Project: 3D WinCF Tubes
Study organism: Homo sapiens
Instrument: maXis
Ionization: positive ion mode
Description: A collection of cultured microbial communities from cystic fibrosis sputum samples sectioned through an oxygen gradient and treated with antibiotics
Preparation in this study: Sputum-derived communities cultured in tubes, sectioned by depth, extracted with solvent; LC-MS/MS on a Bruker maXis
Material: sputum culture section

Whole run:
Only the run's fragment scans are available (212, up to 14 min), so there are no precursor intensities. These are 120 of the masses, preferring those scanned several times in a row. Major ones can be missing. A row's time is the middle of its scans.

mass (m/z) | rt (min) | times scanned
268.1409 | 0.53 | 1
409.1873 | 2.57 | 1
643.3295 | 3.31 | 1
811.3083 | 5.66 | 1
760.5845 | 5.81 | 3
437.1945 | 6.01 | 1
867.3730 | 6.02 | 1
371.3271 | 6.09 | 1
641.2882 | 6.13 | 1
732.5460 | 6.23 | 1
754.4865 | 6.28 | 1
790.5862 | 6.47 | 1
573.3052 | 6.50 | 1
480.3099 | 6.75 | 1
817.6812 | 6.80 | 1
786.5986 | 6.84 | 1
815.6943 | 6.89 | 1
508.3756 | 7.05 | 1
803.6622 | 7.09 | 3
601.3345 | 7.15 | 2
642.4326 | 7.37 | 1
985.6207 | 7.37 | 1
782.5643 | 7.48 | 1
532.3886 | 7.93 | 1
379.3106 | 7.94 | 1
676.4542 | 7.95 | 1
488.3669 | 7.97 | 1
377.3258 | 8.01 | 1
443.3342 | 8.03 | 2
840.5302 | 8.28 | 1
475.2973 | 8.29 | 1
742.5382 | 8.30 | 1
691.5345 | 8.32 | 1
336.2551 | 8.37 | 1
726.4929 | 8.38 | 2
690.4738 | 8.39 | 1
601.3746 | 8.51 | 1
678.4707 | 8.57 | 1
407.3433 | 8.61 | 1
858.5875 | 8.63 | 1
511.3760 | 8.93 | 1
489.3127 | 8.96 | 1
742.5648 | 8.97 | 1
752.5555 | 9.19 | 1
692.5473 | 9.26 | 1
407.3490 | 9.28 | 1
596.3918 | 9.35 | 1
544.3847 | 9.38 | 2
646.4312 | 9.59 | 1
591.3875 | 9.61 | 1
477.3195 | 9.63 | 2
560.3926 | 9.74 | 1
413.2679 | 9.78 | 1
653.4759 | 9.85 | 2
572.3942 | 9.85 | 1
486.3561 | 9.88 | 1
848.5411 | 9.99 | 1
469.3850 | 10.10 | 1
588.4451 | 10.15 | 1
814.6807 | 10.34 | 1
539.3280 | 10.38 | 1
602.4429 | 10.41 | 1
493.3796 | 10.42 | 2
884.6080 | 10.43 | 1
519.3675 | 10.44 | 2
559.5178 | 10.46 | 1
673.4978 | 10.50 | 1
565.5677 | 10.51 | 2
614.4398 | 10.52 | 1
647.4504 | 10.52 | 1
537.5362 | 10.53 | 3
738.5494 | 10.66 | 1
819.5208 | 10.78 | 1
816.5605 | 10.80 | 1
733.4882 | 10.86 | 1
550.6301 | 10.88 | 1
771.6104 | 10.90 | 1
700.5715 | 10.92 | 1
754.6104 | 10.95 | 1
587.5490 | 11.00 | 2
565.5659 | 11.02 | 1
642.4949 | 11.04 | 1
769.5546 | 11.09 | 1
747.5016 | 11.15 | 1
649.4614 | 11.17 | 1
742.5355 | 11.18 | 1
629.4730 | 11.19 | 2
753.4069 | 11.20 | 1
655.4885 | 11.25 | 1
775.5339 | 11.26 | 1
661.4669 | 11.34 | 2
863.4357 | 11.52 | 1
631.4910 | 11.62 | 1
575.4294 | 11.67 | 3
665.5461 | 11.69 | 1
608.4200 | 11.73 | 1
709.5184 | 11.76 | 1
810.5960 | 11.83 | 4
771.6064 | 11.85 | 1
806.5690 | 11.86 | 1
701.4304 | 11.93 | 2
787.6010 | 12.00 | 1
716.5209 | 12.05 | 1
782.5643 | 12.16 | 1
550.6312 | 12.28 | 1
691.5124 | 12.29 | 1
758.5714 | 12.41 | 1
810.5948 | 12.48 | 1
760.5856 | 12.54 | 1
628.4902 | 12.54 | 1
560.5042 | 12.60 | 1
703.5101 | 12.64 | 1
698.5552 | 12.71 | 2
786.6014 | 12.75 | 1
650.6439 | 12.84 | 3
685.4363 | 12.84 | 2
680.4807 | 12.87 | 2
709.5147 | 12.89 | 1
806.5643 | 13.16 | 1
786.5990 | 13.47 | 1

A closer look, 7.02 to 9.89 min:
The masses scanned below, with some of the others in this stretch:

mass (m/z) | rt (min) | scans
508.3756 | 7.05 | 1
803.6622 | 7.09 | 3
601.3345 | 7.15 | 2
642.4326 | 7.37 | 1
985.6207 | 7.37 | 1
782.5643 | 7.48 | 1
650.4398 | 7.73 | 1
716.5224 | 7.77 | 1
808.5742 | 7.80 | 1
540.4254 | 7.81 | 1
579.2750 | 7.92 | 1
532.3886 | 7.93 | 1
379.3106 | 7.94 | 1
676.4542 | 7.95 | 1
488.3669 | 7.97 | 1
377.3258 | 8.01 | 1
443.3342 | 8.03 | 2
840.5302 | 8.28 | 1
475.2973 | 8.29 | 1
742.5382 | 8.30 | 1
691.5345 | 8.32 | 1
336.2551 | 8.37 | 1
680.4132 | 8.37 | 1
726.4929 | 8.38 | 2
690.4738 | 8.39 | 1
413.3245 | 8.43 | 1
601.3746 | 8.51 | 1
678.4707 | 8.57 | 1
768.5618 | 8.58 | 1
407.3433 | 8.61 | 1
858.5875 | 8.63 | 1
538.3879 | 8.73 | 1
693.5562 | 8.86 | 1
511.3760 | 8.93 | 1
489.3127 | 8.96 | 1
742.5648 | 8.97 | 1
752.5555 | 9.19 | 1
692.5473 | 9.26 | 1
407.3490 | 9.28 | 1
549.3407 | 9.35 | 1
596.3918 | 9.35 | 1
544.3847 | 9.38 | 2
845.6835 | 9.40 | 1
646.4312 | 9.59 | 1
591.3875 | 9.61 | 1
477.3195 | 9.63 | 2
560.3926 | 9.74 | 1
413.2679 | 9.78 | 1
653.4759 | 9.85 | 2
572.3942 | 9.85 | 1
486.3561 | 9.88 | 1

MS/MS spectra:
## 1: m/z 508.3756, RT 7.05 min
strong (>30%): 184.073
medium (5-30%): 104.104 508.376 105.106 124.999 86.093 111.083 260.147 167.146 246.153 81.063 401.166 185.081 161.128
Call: Ion formula probably C26H55NO6P+. Some main peaks are unassigned, so the spectrum may be mixed.

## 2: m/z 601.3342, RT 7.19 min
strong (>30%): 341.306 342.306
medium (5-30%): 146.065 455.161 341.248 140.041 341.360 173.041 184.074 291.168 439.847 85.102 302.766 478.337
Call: Ion formula probably C27H54O12P+. This scan alone may not settle the call.

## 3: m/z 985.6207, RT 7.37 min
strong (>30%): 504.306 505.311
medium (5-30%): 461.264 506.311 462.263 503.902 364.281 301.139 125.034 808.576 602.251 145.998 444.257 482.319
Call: Ion formula probably C46H96N2NaO14P2+. This scan alone may not settle the call. Estimated probability 0.69.
Peaks:
- m/z 145.998 C2H6NNaO3P+
- m/z 125.034 C5H5N2O2+

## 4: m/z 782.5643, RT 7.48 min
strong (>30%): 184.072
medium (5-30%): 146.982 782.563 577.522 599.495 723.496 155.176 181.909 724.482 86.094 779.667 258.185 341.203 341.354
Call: Ion formula probably C42H82NNaO8P+. Estimated probability 0.81. Likely class: Glycerophospholipids.
Peaks:
- m/z 724.482 C38H72NNaO8P+ loss of C4H10
- m/z 723.496 C39H73NaO8P+ loss of C3H9N
- m/z 258.185 C17H24NO+
- m/z 146.982 C2H5NaO4P+

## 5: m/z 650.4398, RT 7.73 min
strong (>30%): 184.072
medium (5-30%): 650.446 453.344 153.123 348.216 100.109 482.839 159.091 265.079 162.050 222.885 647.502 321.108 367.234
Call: A weak lead: PC 25:1;O, C33H64NO9P, [M+H]+. Estimated probability 0.67.
Peaks:
- m/z 348.216 C20H30NO4+
- m/z 321.108 C13H22O7P+

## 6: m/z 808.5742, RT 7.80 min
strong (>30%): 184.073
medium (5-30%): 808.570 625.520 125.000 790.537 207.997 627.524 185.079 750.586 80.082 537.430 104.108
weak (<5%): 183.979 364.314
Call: [M+H]+ of C42H82NO11P; a weak lead is CCCCCCCCCCCCCCCC(=O)OCC(COP(=O)([O-])OCC[N+](C)(C)C)OC(=O)CCCCCCCC1OOC(CCCCCCCC)O1 or something close to it. This scan alone may not settle the call. Estimated probability 0.55.
Peaks:
- m/z 808.570 C42H83NO11P+ precursor
- m/z 125.000 C2H6O4P+
- m/z 104.108 C5H14NO+

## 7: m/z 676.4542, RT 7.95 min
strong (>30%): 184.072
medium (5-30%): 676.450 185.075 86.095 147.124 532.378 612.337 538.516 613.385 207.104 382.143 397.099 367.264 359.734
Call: Ion formula probably C35H67NO9P+. Estimated probability 0.74.
Peaks:
- m/z 676.450 C35H67NO9P+ precursor
- m/z 613.385 C33H58O8P+
- m/z 367.264 C25H35O2+
- m/z 86.095 C5H12N+

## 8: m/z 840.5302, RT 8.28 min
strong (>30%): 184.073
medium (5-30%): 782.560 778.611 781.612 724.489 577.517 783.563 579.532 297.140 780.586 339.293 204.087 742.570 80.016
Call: No formula scored well. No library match.

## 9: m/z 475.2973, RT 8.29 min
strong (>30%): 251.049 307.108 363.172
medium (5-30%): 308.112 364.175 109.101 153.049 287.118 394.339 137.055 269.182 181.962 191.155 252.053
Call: Ion formula probably C28H44O4P+.

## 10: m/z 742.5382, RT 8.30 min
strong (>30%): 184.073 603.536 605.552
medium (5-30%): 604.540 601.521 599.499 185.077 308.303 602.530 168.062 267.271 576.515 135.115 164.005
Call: Ion formula probably C41H77NO8P+. Estimated probability 0.85.
Peaks:
- m/z 605.552 C39H73O4+
- m/z 603.536 C39H71O4+
- m/z 601.521 C39H69O4+
- m/z 599.499 C39H67O4+

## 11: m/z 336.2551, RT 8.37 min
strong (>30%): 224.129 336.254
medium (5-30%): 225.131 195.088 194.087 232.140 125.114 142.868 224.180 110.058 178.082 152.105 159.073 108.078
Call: Likely formula C20H33NO3 ([M+H]+, ion C20H34NO3+). Estimated probability 0.76.
Peaks:
- m/z 336.254 C20H34NO3+ precursor
- m/z 224.129 C12H18NO3+
- m/z 110.058 C6H8NO+

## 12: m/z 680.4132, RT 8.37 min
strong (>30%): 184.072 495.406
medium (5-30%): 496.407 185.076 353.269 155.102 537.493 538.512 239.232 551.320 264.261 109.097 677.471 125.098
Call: Ion formula probably C33H63NO11P+. Estimated probability 0.66.
Peaks:
- m/z 496.407 C26H59NO5P+
- m/z 495.406 C30H55O5+
- m/z 353.269 C21H37O4+

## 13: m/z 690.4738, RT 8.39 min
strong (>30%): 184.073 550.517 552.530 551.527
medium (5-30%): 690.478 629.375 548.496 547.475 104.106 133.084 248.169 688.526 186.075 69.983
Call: Fragments with one fitting formula: 104.106 C5H14NO+. No formula scored well. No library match.

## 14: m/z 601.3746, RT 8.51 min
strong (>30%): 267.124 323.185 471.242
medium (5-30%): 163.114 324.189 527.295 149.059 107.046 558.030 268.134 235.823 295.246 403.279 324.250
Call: Ion formula probably C35H53O8+. This scan alone may not settle the call.

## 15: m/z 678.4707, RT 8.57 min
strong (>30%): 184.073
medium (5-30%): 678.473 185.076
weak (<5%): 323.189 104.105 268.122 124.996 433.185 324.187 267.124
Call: Ion formula probably C35H69NO9P+. Estimated probability 0.88. Likely class: Glycerophospholipids.

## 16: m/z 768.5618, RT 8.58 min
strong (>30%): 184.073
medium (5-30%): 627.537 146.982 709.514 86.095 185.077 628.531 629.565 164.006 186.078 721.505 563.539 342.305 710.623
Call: Ion formula probably C42H79N3O7P+. This scan alone may not settle the call. Estimated probability 0.51.
Peaks:
- m/z 709.514 C41H74O7P+ loss of CH5N3

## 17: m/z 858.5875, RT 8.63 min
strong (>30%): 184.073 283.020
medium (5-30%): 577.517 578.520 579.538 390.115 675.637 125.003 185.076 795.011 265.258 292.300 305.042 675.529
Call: Ion formula probably C46H85NO11P+. Estimated probability 0.57.
Peaks:
- m/z 577.517 C37H69O4+
- m/z 292.300 C20H38N+
- m/z 283.020 C8H12O9P+

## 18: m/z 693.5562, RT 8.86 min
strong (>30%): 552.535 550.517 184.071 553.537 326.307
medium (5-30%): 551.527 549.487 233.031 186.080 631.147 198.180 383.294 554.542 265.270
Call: The ion is C37H78N2O7P+. This scan alone may not settle the call. Estimated probability 0.94.
Peaks:
- m/z 552.535 C35H70NO3+
- m/z 550.517 C35H68NO3+

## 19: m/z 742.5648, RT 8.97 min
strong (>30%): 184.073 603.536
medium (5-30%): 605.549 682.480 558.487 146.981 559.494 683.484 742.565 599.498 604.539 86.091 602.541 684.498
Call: Candidate ion formulas, none certain: C45H76NO7+ 0.08. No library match.

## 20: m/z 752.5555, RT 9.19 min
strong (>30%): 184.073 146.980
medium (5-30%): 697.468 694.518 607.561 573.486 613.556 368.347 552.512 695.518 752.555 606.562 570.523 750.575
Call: Ion formula probably C43H79NO7P+.
Peaks:
- m/z 752.555 C43H79NO7P+ precursor
- m/z 694.518 C40H73NO6P+ loss of C3H6O
- m/z 613.556 C41H73O3+
- m/z 607.561 C39H75O4+
- m/z 573.486 C37H65O4+
- m/z 570.523 C38H68NO2+
- m/z 552.512 C38H66NO+

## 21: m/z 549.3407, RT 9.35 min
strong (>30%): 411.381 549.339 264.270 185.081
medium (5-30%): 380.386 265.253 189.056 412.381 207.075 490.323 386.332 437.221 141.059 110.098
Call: Ion formula probably C29H50NaO8+. Another ion of the same compound would help confirm this. Some main peaks are unassigned, so the spectrum may be mixed.

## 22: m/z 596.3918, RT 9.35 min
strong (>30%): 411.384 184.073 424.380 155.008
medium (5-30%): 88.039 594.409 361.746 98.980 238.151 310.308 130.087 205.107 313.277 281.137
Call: A weak lead: PS O-23:0, C29H58NO9P, [M+H]+. Estimated probability 0.57.
Peaks:
- m/z 411.384 C26H51O3+
- m/z 310.308 C20H40NO+
- m/z 281.137 C15H21O5+
- m/z 205.107 C9H17O5+
- m/z 88.039 C3H6NO2+

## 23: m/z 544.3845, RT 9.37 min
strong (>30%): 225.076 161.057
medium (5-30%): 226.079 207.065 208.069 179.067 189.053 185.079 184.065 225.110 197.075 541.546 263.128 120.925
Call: Ion formula probably C29H54NO8+. This scan alone may not settle the call. Estimated probability 0.78.
Peaks:
- m/z 263.128 C15H19O4+
- m/z 225.110 C12H17O4+
- m/z 225.076 C11H13O5+
- m/z 207.065 C11H11O4+
- m/z 189.053 C11H9O3+
- m/z 185.079 C9H13O4+

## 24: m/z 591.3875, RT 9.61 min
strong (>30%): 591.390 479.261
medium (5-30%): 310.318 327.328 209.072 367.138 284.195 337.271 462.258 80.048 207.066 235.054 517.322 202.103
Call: Ion formula probably C34H55O8+. This scan alone may not settle the call.

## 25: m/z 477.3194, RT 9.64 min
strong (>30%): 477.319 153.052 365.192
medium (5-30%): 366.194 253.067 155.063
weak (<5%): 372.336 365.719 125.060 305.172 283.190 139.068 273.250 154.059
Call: Likely formula C26H46O6 ([M+Na]+, ion C26H46NaO6+). This scan alone may not settle the call. Estimated probability 0.84.
Peaks:
- m/z 477.319 C26H46NaO6+ precursor
- m/z 365.192 C18H30NaO6+
- m/z 305.172 C16H26NaO4+
- m/z 283.190 C16H27O4+
- m/z 253.067 C10H14NaO6+
- m/z 153.052 C6H10NaO3+
- m/z 125.060 C7H9O2+

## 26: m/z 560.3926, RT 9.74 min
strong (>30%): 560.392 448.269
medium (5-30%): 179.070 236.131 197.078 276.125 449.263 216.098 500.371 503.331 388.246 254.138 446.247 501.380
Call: Likely formula C31H55NO6 ([M+Na]+, ion C31H55NNaO6+). This scan alone may not settle the call. Estimated probability 0.78.
Peaks:
- m/z 560.392 C31H55NNaO6+ precursor
- m/z 503.331 C28H48NaO6+ loss of C3H7N
- m/z 448.269 C23H39NNaO6+
- m/z 446.247 C23H37NNaO6+
- m/z 388.246 C21H35NNaO4+
- m/z 254.138 C13H20NO4+
- m/z 216.098 C11H15NNaO2+
- m/z 197.078 C8H14NaO4+
- m/z 179.070 C10H11O3+

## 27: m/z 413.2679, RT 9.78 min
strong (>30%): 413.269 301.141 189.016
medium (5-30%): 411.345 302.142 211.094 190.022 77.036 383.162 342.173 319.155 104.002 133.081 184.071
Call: [M+Na]+ of C24H38O4; a weak lead is Dioctyl Phthalate, CCCCCCCCOC(=O)c1ccccc1C(=O)OCCCCCCCC or something close to it.

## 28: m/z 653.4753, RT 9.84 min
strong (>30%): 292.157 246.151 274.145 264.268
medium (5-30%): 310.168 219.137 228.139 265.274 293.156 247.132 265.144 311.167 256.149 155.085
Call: Ion formula probably C36H65N2O8+. This scan alone may not settle the call. Estimated probability 0.68.
Peaks:
- m/z 311.167 C13H27O8+
- m/z 293.156 C13H25O7+
- m/z 265.144 C15H21O4+
- m/z 264.268 C18H34N+
- m/z 247.132 C15H19O3+
- m/z 228.139 C15H18NO+
- m/z 219.137 C14H19O2+
- m/z 155.085 C12H11+

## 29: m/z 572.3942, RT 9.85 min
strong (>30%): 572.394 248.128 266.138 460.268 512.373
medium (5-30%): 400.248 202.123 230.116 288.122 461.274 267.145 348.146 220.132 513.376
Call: Losses from the precursor: C2H4O2 to 512.373. Candidate ion formulas, none certain: C34H54NO6+ 0.48. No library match.

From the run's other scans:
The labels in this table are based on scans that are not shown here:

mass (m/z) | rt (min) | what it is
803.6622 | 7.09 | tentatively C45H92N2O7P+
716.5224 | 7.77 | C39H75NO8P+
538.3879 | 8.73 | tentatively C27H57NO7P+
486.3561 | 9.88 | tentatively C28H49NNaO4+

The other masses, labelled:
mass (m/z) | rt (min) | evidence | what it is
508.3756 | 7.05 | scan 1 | tentatively C26H55NO6P+ (the spectrum may be mixed)
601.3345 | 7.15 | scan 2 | tentatively C27H54O12P+
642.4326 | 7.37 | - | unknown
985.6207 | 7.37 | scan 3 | tentatively C46H96N2NaO14P2+
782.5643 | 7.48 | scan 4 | tentatively C42H82NNaO8P+
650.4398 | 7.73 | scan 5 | tentatively PC 25:1;O, C33H64NO9P [M+H]+
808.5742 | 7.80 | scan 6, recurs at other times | tentatively CCCCCCCCCCCCCCCC(=O)OCC(COP(=O)([O-])OCC[N+](C)(C)C)OC(=O)CCCCCCCC1OOC(CCCCCCCC)O1 or an isomer, C42H82NO11P [M+H]+ (perhaps background, or a peak's tail)
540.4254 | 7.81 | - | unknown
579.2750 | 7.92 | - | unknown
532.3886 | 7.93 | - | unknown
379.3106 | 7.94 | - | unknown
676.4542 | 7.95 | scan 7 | tentatively C35H67NO9P+
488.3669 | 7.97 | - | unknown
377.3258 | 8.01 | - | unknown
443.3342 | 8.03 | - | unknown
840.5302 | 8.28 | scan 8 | unknown
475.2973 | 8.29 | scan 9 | tentatively C28H44O4P+
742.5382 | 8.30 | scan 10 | tentatively C41H77NO8P+
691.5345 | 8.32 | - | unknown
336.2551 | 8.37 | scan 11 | probably C20H33NO3 [M+H]+
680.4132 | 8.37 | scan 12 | tentatively C33H63NO11P+
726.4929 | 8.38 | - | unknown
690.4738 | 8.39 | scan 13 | unknown
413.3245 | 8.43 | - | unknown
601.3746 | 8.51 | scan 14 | tentatively C35H53O8+
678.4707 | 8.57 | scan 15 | tentatively C35H69NO9P+
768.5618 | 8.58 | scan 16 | tentatively C42H79N3O7P+
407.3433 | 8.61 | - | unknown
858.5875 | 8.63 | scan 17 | tentatively C46H85NO11P+
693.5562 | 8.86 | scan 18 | probably C37H78N2O7P+
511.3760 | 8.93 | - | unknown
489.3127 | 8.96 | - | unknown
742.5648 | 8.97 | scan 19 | unknown
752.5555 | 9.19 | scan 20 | tentatively C43H79NO7P+
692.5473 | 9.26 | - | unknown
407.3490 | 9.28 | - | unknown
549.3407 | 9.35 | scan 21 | tentatively C29H50NaO8+ (the spectrum may be mixed)
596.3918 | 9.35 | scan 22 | tentatively PS O-23:0, C29H58NO9P [M+H]+
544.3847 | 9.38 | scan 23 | tentatively C29H54NO8+
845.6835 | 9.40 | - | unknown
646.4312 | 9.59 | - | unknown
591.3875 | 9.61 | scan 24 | tentatively C34H55O8+
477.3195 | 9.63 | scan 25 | probably C26H46O6 [M+Na]+
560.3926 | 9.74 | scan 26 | probably C31H55NO6 [M+Na]+
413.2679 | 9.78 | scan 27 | tentatively Dioctyl Phthalate or an isomer, C24H38O4 [M+Na]+, usually a lab contaminant
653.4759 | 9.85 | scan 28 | tentatively C36H65N2O8+
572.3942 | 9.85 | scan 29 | unknown